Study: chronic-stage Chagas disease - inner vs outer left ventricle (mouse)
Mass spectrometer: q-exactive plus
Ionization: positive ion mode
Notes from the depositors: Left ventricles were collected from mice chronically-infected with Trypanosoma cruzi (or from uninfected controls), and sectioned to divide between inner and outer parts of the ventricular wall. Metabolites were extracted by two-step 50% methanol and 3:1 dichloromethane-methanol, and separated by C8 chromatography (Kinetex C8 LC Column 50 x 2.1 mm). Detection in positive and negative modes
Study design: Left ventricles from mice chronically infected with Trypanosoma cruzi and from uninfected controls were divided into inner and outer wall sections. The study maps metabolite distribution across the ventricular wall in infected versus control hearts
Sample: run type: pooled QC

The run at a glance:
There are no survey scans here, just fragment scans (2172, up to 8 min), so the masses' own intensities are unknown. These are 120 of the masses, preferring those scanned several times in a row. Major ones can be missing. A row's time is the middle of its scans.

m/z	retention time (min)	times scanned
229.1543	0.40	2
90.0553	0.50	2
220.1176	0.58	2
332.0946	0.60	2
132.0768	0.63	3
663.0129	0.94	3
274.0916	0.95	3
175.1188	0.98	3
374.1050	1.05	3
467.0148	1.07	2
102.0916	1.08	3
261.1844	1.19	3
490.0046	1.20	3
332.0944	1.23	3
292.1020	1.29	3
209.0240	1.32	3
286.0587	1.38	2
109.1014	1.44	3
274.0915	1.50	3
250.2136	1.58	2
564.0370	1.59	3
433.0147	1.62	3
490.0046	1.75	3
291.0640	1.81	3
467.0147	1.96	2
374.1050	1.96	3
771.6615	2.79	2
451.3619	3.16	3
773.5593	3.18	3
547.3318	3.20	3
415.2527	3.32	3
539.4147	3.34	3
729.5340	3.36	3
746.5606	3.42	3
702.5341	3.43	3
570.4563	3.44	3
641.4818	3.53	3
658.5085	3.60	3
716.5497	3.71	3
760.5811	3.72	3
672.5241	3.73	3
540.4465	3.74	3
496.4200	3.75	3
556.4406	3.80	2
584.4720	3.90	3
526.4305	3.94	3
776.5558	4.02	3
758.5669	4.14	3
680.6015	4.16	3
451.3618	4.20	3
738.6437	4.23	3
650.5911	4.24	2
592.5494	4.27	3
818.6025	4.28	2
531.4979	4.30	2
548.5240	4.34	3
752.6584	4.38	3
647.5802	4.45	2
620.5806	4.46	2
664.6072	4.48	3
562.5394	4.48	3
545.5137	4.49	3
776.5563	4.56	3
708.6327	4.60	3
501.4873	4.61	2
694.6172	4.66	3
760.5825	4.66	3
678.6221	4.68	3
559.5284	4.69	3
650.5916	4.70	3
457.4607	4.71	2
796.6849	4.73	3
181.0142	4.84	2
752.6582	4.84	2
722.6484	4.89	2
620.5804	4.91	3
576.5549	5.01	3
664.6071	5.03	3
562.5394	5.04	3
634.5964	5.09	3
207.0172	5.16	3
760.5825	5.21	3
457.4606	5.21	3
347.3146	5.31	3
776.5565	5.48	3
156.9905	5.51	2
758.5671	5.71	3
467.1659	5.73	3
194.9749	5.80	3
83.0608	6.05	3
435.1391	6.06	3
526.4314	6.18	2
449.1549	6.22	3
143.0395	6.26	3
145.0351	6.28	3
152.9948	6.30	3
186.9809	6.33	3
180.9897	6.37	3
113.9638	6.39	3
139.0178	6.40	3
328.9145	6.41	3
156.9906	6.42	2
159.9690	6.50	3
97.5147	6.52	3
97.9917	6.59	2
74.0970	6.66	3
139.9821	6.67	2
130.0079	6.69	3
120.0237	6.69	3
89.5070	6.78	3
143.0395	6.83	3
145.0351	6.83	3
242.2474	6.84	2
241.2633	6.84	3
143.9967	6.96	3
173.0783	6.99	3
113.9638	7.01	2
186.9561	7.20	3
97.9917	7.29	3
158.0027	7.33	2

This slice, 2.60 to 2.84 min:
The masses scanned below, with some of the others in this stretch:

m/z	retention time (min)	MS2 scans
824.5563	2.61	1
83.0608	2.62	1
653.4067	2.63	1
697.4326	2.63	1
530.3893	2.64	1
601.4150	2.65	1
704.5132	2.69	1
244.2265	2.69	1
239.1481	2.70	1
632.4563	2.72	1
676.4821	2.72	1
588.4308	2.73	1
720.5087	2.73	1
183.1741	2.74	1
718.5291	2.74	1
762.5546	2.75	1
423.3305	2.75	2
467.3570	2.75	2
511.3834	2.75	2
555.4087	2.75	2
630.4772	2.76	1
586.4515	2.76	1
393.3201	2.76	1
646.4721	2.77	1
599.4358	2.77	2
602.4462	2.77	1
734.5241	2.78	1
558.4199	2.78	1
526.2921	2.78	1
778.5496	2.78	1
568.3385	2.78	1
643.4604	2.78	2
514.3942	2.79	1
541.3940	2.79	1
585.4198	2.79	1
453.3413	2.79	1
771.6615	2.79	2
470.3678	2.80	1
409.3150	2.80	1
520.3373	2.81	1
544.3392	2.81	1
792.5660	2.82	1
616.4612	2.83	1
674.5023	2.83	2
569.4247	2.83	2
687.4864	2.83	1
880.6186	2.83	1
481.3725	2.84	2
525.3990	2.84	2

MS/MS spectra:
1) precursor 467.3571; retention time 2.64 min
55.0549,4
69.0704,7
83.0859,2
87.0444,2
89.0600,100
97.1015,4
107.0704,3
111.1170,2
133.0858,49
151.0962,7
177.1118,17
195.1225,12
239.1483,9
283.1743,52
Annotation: C24H51O8+; most likely C24H50O8 as [M+H]+. No structure assigned. Estimated probability 0.94.
Ranked candidates for C24H50O8 [M+H]+: OCCCCCCCCCCCCOCCOCCOCCOCCOCCOCCO: 27%; CCCCCCCCCCC(O)COCCOCCOCCOCCOCCOCCO: 6%; CCCCCCCCCCCC(O)OCCOCCOCCOCCOCCOCCO (in silico): 6%; not listed: 61%
Peak formulas, by exact mass: m/z 69.0704 C5H9+; m/z 89.0600 C4H9O2+; m/z 97.1015 C7H13+; m/z 151.0962 C6H15O4+; m/z 177.1118 C8H17O4+; m/z 195.1225 C8H19O5+; m/z 239.1483 C10H23O6+; m/z 283.1743 C12H27O7+

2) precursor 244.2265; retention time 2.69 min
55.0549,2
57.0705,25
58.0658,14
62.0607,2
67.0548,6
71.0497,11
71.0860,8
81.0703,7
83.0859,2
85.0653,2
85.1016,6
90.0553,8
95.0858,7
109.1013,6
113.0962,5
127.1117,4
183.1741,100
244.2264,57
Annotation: C14H30NO2+; most likely C14H29NO2 as [M+H]+. No structure assigned. Estimated probability 0.98.
Peak formulas, by exact mass: m/z 57.0705 C4H9+; m/z 58.0658 C3H8N+; m/z 67.0548 C5H7+; m/z 71.0497 C4H7O+; m/z 71.0860 C5H11+; m/z 81.0703 C6H9+; m/z 85.1016 C6H13+; m/z 90.0553 C3H8NO2+; m/z 95.0858 C7H11+; m/z 109.1013 C8H13+; m/z 113.0962 C7H13O+; m/z 183.1741 C12H23O+; m/z 244.2264 C14H30NO2+ precursor

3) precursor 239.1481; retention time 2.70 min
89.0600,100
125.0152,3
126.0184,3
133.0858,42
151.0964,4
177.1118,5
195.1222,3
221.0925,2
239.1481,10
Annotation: The ion is C10H23O6+. Estimated probability 1.00. Class: Organooxygen compounds. May be an in-source fragment.
Peak formulas, by exact mass: m/z 89.0600 C4H9O2+; m/z 177.1118 C8H17O4+; m/z 239.1481 C10H23O6+ precursor

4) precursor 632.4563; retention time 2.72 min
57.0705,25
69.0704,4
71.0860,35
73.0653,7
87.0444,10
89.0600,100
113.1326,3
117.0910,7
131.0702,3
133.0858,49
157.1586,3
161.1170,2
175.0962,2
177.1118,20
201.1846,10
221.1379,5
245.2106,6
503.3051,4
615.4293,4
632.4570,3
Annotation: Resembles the [M+NH4]+ spectrum of Polidocanol (CCCCCCCCCCCCOCCOCCOCCOCCOCCOCCOCCOCCOCCO, m/z 600.4681); the precursor differs by +O2. Formula C30H62O12, [M+NH4]+. Suggests two more oxygens. The formula is firmer than the structure.
Peak formulas, by exact mass: m/z 57.0705 C4H9+; m/z 69.0704 C5H9+; m/z 71.0860 C5H11+; m/z 73.0653 C4H9O+; m/z 87.0444 C4H7O2+; m/z 89.0600 C4H9O2+; m/z 113.1326 C8H17+; m/z 117.0910 C6H13O2+; m/z 131.0702 C6H11O3+; m/z 161.1170 C8H17O3+; m/z 175.0962 C8H15O4+; m/z 177.1118 C8H17O4+; m/z 201.1846 C12H25O2+; m/z 221.1379 C10H21O5+; m/z 245.2106 C14H29O3+; m/z 615.4293 C30H63O12+; m/z 632.4570 C30H66NO12+ precursor

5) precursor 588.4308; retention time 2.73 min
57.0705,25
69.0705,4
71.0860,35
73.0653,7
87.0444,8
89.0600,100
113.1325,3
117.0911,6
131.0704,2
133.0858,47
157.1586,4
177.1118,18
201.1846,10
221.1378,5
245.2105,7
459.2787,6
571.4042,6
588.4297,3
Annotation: C28H62NO11+; most likely C28H58O11 as [M+NH4]+. No structure assigned. Estimated probability 0.98. Class: Organooxygen compounds.
Ranked candidates for C28H58O11 [M+NH4]+: CCCCCCCCOCCOCCOCCOCCOCCOCCOCCOCCOCCOCCO: 50%; CCCCC(CC)COCCOCCOCCOCCOCCOCCOCCOCCOCCOCCO: 6%; not listed: 44%
Peak formulas, by exact mass: m/z 57.0705 C4H9+; m/z 71.0860 C5H11+; m/z 73.0653 C4H9O+; m/z 87.0444 C4H7O2+; m/z 89.0600 C4H9O2+; m/z 117.0911 C6H13O2+; m/z 177.1118 C8H17O4+; m/z 201.1846 C12H25O2+; m/z 221.1378 C10H21O5+; m/z 245.2105 C14H29O3+; m/z 459.2787 C20H43O11+; m/z 571.4042 C28H59O11+; m/z 588.4297 C28H62NO11+ precursor

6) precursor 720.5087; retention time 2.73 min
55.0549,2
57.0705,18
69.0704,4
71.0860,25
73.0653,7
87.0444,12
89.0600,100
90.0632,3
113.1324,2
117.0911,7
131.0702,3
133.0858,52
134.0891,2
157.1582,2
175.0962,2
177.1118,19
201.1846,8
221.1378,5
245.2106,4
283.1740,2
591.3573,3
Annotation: C34H74NO14+; most likely C34H70O14 as [M+NH4]+. No structure assigned. Estimated probability 0.93. Class: Organooxygen compounds.
Ranked candidates for C34H70O14 [M+NH4]+: CCCCCCCCOCCOCCOCCOCCOCCOCCOCCOCCOCCOCCOCCOCCOCCO: 43%; not listed: 57%
Peak formulas, by exact mass: m/z 57.0705 C4H9+; m/z 69.0704 C5H9+; m/z 71.0860 C5H11+; m/z 73.0653 C4H9O+; m/z 87.0444 C4H7O2+; m/z 89.0600 C4H9O2+; m/z 117.0911 C6H13O2+; m/z 177.1118 C8H17O4+; m/z 201.1846 C12H25O2+; m/z 221.1378 C10H21O5+; m/z 245.2106 C14H29O3+

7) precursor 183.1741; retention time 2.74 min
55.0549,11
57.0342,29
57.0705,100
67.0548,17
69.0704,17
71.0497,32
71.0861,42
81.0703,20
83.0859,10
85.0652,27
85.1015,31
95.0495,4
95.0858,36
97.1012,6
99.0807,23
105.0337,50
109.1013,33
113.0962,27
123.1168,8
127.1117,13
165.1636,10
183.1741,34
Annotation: The ion is C12H23O+. Estimated probability 0.98.
Peak formulas, by exact mass: m/z 55.0549 C4H7+; m/z 57.0342 C3H5O+; m/z 57.0705 C4H9+; m/z 67.0548 C5H7+; m/z 69.0704 C5H9+; m/z 71.0497 C4H7O+; m/z 71.0861 C5H11+; m/z 81.0703 C6H9+; m/z 83.0859 C6H11+; m/z 85.0652 C5H9O+; m/z 85.1015 C6H13+; m/z 95.0858 C7H11+; m/z 97.1012 C7H13+; m/z 99.0807 C6H11O+; m/z 109.1013 C8H13+; m/z 113.0962 C7H13O+; m/z 123.1168 C9H15+; m/z 127.1117 C8H15O+; m/z 165.1636 C12H21+; m/z 183.1741 C12H23O+ precursor

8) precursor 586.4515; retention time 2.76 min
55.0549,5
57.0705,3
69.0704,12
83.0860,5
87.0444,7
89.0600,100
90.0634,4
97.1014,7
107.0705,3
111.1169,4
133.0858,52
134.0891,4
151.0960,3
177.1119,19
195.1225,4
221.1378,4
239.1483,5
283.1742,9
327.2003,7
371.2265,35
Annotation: C29H64NO10+; most likely C29H60O10 as [M+NH4]+. No structure assigned. Estimated probability 0.82.
Peak formulas, by exact mass: m/z 55.0549 C4H7+; m/z 69.0704 C5H9+; m/z 83.0860 C6H11+; m/z 87.0444 C4H7O2+; m/z 89.0600 C4H9O2+; m/z 97.1014 C7H13+; m/z 111.1169 C8H15+; m/z 177.1119 C8H17O4+; m/z 239.1483 C10H23O6+; m/z 283.1742 C12H27O7+; m/z 327.2003 C14H31O8+; m/z 371.2265 C16H35O9+

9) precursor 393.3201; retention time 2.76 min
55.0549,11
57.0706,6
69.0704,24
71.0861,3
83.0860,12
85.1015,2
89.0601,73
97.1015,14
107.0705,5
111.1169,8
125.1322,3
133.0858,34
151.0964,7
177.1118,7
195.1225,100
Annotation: C21H45O6+; most likely C21H44O6 as [M+H]+. No structure assigned. Estimated probability 0.99.
Peak formulas, by exact mass: m/z 55.0549 C4H7+; m/z 57.0706 C4H9+; m/z 69.0704 C5H9+; m/z 83.0860 C6H11+; m/z 97.1015 C7H13+; m/z 107.0705 C4H11O3+; m/z 111.1169 C8H15+; m/z 151.0964 C6H15O4+; m/z 195.1225 C8H19O5+

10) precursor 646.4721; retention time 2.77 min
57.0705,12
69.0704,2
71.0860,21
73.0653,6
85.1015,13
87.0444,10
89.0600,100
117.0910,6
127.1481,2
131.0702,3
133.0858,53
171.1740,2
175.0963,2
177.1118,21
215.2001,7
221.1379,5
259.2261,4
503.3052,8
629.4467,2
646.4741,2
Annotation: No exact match. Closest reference: Polidocanol, CCCCCCCCCCCCOCCOCCOCCOCCOCCOCCOCCOCCOCCO ([M+NH4]+ 600.4681), shifted by +46.0055 (+CH2O2). Formula C31H64O12, [M+NH4]+. Treat the relationship as a lead only.
Peak formulas, by exact mass: m/z 57.0705 C4H9+; m/z 69.0704 C5H9+; m/z 71.0860 C5H11+; m/z 73.0653 C4H9O+; m/z 85.1015 C6H13+; m/z 87.0444 C4H7O2+; m/z 89.0600 C4H9O2+; m/z 117.0910 C6H13O2+; m/z 127.1481 C9H19+; m/z 131.0702 C6H11O3+; m/z 175.0963 C8H15O4+; m/z 177.1118 C8H17O4+; m/z 215.2001 C13H27O2+; m/z 221.1379 C10H21O5+; m/z 259.2261 C15H31O3+; m/z 629.4467 C31H65O12+; m/z 646.4741 C31H68NO12+ precursor

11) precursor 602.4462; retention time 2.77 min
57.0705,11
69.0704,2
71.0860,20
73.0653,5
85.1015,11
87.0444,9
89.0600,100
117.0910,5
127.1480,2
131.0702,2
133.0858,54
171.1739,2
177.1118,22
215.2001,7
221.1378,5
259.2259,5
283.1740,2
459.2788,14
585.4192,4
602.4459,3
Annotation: [M+NH4]+ of C29H60O11; best candidate, uncertain: CCCCCCCCCOCCOCCOCCOCCOCCOCCOCCOCCOCCOCCO. Estimated probability 0.60. Class: Organooxygen compounds.
Ranked candidates for C29H60O11 [M+NH4]+: CCCCCCCCCOCCOCCOCCOCCOCCOCCOCCOCCOCCOCCO: 60%; not listed: 40%
Peak formulas, by exact mass: m/z 57.0705 C4H9+; m/z 71.0860 C5H11+; m/z 73.0653 C4H9O+; m/z 85.1015 C6H13+; m/z 87.0444 C4H7O2+; m/z 89.0600 C4H9O2+; m/z 117.0910 C6H13O2+; m/z 177.1118 C8H17O4+; m/z 215.2001 C13H27O2+; m/z 221.1378 C10H21O5+; m/z 259.2259 C15H31O3+; m/z 459.2788 C20H43O11+; m/z 585.4192 C29H61O11+; m/z 602.4459 C29H64NO11+ precursor

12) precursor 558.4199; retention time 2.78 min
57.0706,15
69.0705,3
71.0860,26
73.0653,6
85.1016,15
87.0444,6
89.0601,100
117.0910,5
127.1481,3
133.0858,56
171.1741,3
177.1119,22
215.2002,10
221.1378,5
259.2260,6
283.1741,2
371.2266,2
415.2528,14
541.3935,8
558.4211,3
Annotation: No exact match. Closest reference: Polidocanol, CCCCCCCCCCCCOCCOCCOCCOCCOCCOCCOCCOCCOCCO ([M+NH4]+ 600.4681), shifted by -42.0470 (-C3H6). So [M+NH4]+ of C27H56O10. Suggests C3H6 fewer (shorter chain).
Peak formulas, by exact mass: m/z 57.0706 C4H9+; m/z 69.0705 C5H9+; m/z 71.0860 C5H11+; m/z 73.0653 C4H9O+; m/z 85.1016 C6H13+; m/z 87.0444 C4H7O2+; m/z 89.0601 C4H9O2+; m/z 117.0910 C6H13O2+; m/z 127.1481 C9H19+; m/z 171.1741 C11H23O+; m/z 177.1119 C8H17O4+; m/z 215.2002 C13H27O2+; m/z 221.1378 C10H21O5+; m/z 259.2260 C15H31O3+; m/z 371.2266 C16H35O9+; m/z 415.2528 C18H39O10+; m/z 541.3935 C27H57O10+; m/z 558.4211 C27H60NO10+ precursor

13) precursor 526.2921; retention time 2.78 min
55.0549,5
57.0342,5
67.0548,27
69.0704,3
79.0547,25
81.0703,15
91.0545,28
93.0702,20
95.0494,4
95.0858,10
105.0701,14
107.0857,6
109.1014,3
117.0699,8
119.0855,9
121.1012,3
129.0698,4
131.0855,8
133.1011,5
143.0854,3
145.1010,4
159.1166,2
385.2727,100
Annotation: LPE 22:6, C27H44NO7P, [M+H]+; lysophosphatidylethanolamine by its class-specific fragments.
Peak formulas, by exact mass: m/z 55.0549 C4H7+; m/z 57.0342 C3H5O+; m/z 67.0548 C5H7+; m/z 79.0547 C6H7+; m/z 81.0703 C6H9+; m/z 91.0545 C7H7+; m/z 93.0702 C7H9+; m/z 95.0494 C6H7O+; m/z 95.0858 C7H11+; m/z 105.0701 C8H9+; m/z 107.0857 C8H11+; m/z 117.0699 C9H9+; m/z 119.0855 C9H11+; m/z 131.0855 C10H11+; m/z 145.1010 C11H13+

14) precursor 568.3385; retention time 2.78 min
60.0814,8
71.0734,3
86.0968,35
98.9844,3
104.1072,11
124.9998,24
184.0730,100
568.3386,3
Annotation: Level 3: LPC 22:6 | C30H50NO7P | [M+H]+.
Peak formulas, by exact mass: m/z 60.0814 C3H10N+; m/z 86.0968 C5H12N+; m/z 104.1072 C5H14NO+; m/z 124.9998 C2H6O4P+; m/z 184.0730 C5H15NO4P+; m/z 568.3386 C30H51NO7P+ precursor

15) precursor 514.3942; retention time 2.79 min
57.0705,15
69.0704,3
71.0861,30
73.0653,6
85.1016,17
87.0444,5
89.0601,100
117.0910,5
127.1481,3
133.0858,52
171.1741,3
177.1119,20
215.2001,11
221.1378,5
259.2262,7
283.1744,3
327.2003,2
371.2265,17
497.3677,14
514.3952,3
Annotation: C25H56NO9+; most likely C25H52O9 as [M+NH4]+. No structure assigned. Estimated probability 0.94. Class: Organooxygen compounds.
Ranked candidates for C25H52O9 [M+NH4]+: CCCCCCCCCOCCOCCOCCOCCOCCOCCOCCOCCO: 46%; CC(C)CCCCCCOCCOCCOCCOCCOCCOCCOCCOCCO (in silico): 3%; not listed: 51%
Peak formulas, by exact mass: m/z 57.0705 C4H9+; m/z 71.0861 C5H11+; m/z 73.0653 C4H9O+; m/z 85.1016 C6H13+; m/z 87.0444 C4H7O2+; m/z 89.0601 C4H9O2+; m/z 117.0910 C6H13O2+; m/z 177.1119 C8H17O4+; m/z 215.2001 C13H27O2+; m/z 221.1378 C10H21O5+; m/z 259.2262 C15H31O3+; m/z 371.2265 C16H35O9+; m/z 497.3677 C25H53O9+; m/z 514.3952 C25H56NO9+ precursor

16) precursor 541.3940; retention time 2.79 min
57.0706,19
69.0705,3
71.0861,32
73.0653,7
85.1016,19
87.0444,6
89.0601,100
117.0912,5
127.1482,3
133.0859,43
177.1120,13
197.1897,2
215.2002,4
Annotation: Appears at about the same time as scan 12, and the two masses fit one molecule, C27H56O10, as [M+NH4]+ there and [M+H]+ here. Tentatively CCCCCCCCCOCCOCCOCCOCCOCCOCCOCCOCCOCCO or a related isomer (C27H56O10, [M+H]+). Estimated probability 0.52. Class: Organooxygen compounds.
Ranked candidates for C27H56O10 [M+H]+: CCCCCCCCCOCCOCCOCCOCCOCCOCCOCCOCCOCCO: 41%; not listed: 59%
Peak formulas, by exact mass: m/z 57.0706 C4H9+; m/z 71.0861 C5H11+; m/z 73.0653 C4H9O+; m/z 85.1016 C6H13+; m/z 87.0444 C4H7O2+; m/z 89.0601 C4H9O2+; m/z 117.0912 C6H13O2+; m/z 177.1120 C8H17O4+

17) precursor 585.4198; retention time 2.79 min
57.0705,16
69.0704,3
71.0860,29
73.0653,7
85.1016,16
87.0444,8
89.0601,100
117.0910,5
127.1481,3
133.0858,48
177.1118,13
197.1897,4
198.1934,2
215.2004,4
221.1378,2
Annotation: Appears at about the same time as scan 11, and the two masses fit one molecule, C29H60O11, as [M+NH4]+ there and [M+H]+ here. So this ion is probably C29H61O11+.
Peak formulas, by exact mass: m/z 57.0705 C4H9+; m/z 71.0860 C5H11+; m/z 73.0653 C4H9O+; m/z 85.1016 C6H13+; m/z 87.0444 C4H7O2+; m/z 89.0601 C4H9O2+; m/z 117.0910 C6H13O2+; m/z 177.1118 C8H17O4+

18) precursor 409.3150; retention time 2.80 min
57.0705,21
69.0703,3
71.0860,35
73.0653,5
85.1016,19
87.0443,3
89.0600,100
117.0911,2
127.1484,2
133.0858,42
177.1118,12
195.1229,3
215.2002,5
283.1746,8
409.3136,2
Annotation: C21H45O7+; most likely C21H44O7 as [M+H]+. No structure assigned. Estimated probability 0.95. Class: Organooxygen compounds.
Ranked candidates for C21H44O7 [M+H]+: CCCCCCCCCOCCOCCOCCOCCOCCOCCO: 49%; not listed: 51%
Peak formulas, by exact mass: m/z 57.0705 C4H9+; m/z 71.0860 C5H11+; m/z 73.0653 C4H9O+; m/z 85.1016 C6H13+; m/z 89.0600 C4H9O2+; m/z 177.1118 C8H17O4+; m/z 215.2002 C13H27O2+; m/z 283.1746 C12H27O7+; m/z 409.3136 C21H45O7+ precursor

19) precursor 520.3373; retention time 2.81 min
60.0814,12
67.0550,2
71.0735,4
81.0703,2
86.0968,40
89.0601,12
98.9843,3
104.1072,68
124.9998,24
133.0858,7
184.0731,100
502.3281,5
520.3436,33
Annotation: lysophosphatidylcholine; LPC 18:2; C26H50NO7P; [M+H]+. The chain is known only by its carbons and double bonds.
Peak formulas, by exact mass: m/z 60.0814 C3H10N+; m/z 86.0968 C5H12N+; m/z 104.1072 C5H14NO+; m/z 124.9998 C2H6O4P+; m/z 184.0731 C5H15NO4P+; m/z 502.3281 C26H49NO6P+; m/z 520.3436 C26H51NO7P+ precursor

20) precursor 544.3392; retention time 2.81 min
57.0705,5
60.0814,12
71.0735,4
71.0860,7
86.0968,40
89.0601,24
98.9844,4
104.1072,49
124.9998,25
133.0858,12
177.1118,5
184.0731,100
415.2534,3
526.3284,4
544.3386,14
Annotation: LPC 20:4, C28H50NO7P, [M+H]+; lysophosphatidylcholine by its class-specific fragments. Double-bond position and branching are not determined.
Peak formulas, by exact mass: m/z 57.0705 C4H9+; m/z 60.0814 C3H10N+; m/z 71.0860 C5H11+; m/z 86.0968 C5H12N+; m/z 104.1072 C5H14NO+; m/z 124.9998 C2H6O4P+; m/z 184.0731 C5H15NO4P+; m/z 526.3284 C28H49NO6P+; m/z 544.3386 C28H51NO7P+ precursor

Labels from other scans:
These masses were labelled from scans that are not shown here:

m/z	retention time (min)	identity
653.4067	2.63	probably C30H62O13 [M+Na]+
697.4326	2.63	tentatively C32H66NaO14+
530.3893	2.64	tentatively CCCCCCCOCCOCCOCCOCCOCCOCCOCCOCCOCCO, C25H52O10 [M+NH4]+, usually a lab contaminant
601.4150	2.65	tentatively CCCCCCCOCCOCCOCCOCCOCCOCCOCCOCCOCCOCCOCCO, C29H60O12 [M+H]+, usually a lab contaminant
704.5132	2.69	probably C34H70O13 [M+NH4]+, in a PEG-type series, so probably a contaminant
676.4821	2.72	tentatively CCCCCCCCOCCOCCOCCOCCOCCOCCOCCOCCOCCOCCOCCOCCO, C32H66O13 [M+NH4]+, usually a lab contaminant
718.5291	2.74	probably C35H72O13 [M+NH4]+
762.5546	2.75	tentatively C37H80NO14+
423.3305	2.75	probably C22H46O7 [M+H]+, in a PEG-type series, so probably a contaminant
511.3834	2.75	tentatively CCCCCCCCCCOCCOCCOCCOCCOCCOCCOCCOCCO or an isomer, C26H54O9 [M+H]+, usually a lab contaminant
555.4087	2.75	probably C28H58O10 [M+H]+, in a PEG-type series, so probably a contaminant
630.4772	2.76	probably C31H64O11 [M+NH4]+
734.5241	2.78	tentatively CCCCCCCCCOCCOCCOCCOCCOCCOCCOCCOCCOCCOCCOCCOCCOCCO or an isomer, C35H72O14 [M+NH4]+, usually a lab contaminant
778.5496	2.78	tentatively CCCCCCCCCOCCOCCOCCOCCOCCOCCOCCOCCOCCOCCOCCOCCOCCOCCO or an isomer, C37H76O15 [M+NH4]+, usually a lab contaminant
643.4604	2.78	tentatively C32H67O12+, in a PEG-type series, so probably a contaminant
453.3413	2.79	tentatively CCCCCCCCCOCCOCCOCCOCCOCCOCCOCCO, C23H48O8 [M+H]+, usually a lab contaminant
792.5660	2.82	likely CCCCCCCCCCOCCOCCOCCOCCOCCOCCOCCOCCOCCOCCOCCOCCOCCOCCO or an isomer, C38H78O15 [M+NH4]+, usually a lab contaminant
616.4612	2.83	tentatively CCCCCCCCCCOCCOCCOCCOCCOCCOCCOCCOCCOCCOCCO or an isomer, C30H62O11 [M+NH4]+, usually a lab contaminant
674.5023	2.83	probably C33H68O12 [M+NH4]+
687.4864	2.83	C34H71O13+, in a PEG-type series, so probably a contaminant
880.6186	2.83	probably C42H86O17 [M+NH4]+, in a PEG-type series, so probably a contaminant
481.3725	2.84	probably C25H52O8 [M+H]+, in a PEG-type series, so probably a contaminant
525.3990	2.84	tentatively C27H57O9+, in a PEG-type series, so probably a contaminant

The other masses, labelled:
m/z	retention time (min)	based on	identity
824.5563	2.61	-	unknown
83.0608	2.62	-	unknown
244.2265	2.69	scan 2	probably C14H29NO2 [M+H]+
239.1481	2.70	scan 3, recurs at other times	C10H23O6+ (perhaps background, or a peak's tail)
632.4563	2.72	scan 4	probably C30H62O12 [M+NH4]+, in a PEG-type series, so probably a contaminant
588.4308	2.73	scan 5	probably C28H58O11 [M+NH4]+, in a PEG-type series, so probably a contaminant
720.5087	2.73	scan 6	probably C34H70O14 [M+NH4]+, in a PEG-type series, so probably a contaminant
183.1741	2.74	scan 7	C12H23O+
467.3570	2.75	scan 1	probably C24H50O8 [M+H]+, in a PEG-type series, so probably a contaminant
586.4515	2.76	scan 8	probably C29H60O10 [M+NH4]+
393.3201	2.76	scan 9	probably C21H44O6 [M+H]+, in a PEG-type series, so probably a contaminant
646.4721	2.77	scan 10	probably C31H64O12 [M+NH4]+, in a PEG-type series, so probably a contaminant
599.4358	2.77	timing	probably [M+H]+ of the molecule that gives 616.4612 (tentatively CCCCCCCCCCOCCOCCOCCOCCOCCOCCOCCOCCOCCOCCO or an isomer), usually a lab contaminant
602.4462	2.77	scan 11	tentatively CCCCCCCCCOCCOCCOCCOCCOCCOCCOCCOCCOCCOCCO, C29H60O11 [M+NH4]+, usually a lab contaminant
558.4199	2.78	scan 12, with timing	probably [M+NH4]+ of the molecule that gives 541.3940 (tentatively CCCCCCCCCOCCOCCOCCOCCOCCOCCOCCOCCOCCO or an isomer), usually a lab contaminant
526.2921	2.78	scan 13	LPE 22:6, C27H44NO7P [M+H]+
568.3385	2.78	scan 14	LPC 22:6, C30H50NO7P [M+H]+
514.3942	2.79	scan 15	probably C25H52O9 [M+NH4]+, in a PEG-type series, so probably a contaminant
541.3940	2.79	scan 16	tentatively CCCCCCCCCOCCOCCOCCOCCOCCOCCOCCOCCOCCO or an isomer, C27H56O10 [M+H]+, usually a lab contaminant
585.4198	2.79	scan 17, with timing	probably [M+H]+ of the molecule that gives 602.4462 (tentatively CCCCCCCCCOCCOCCOCCOCCOCCOCCOCCOCCOCCOCCO), usually a lab contaminant
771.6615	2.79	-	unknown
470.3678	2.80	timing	probably [M+NH4]+ of the molecule that gives 453.3413 (tentatively CCCCCCCCCOCCOCCOCCOCCOCCOCCOCCO), usually a lab contaminant
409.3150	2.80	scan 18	probably C21H44O7 [M+H]+
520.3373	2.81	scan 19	LPC 18:2, C26H50NO7P [M+H]+
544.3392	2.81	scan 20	LPC 20:4, C28H50NO7P [M+H]+
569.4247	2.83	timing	probably [M+H]+ of the molecule that gives 586.4515 (C29H60O10)

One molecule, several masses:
- At 2.76 min, 2 masses probably come from one molecule, C29H60O10: 586.4515 [M+NH4]+ and 569.4247 [M+H]+.
- At 2.77 min, 2 masses probably come from one molecule, tentatively CCCCCCCCCOCCOCCOCCOCCOCCOCCOCCOCCOCCOCCO (C29H60O11), usually a lab contaminant: 602.4462 [M+NH4]+ and 585.4198 [M+H]+.
- At 2.79 min, 2 masses probably come from one molecule, tentatively CCCCCCCCCOCCOCCOCCOCCOCCOCCOCCOCCOCCO or an isomer (C27H56O10), usually a lab contaminant: 541.3940 [M+H]+ and 558.4199 [M+NH4]+.
- At 2.79 min, 2 masses probably come from one molecule, tentatively CCCCCCCCCOCCOCCOCCOCCOCCOCCOCCO (C23H48O8), usually a lab contaminant: 453.3413 [M+H]+ and 470.3678 [M+NH4]+.
- At 2.83 min, 2 masses probably come from one molecule, tentatively CCCCCCCCCCOCCOCCOCCOCCOCCOCCOCCOCCOCCOCCO or an isomer (C30H62O11), usually a lab contaminant: 616.4612 [M+NH4]+ and 599.4358 [M+H]+.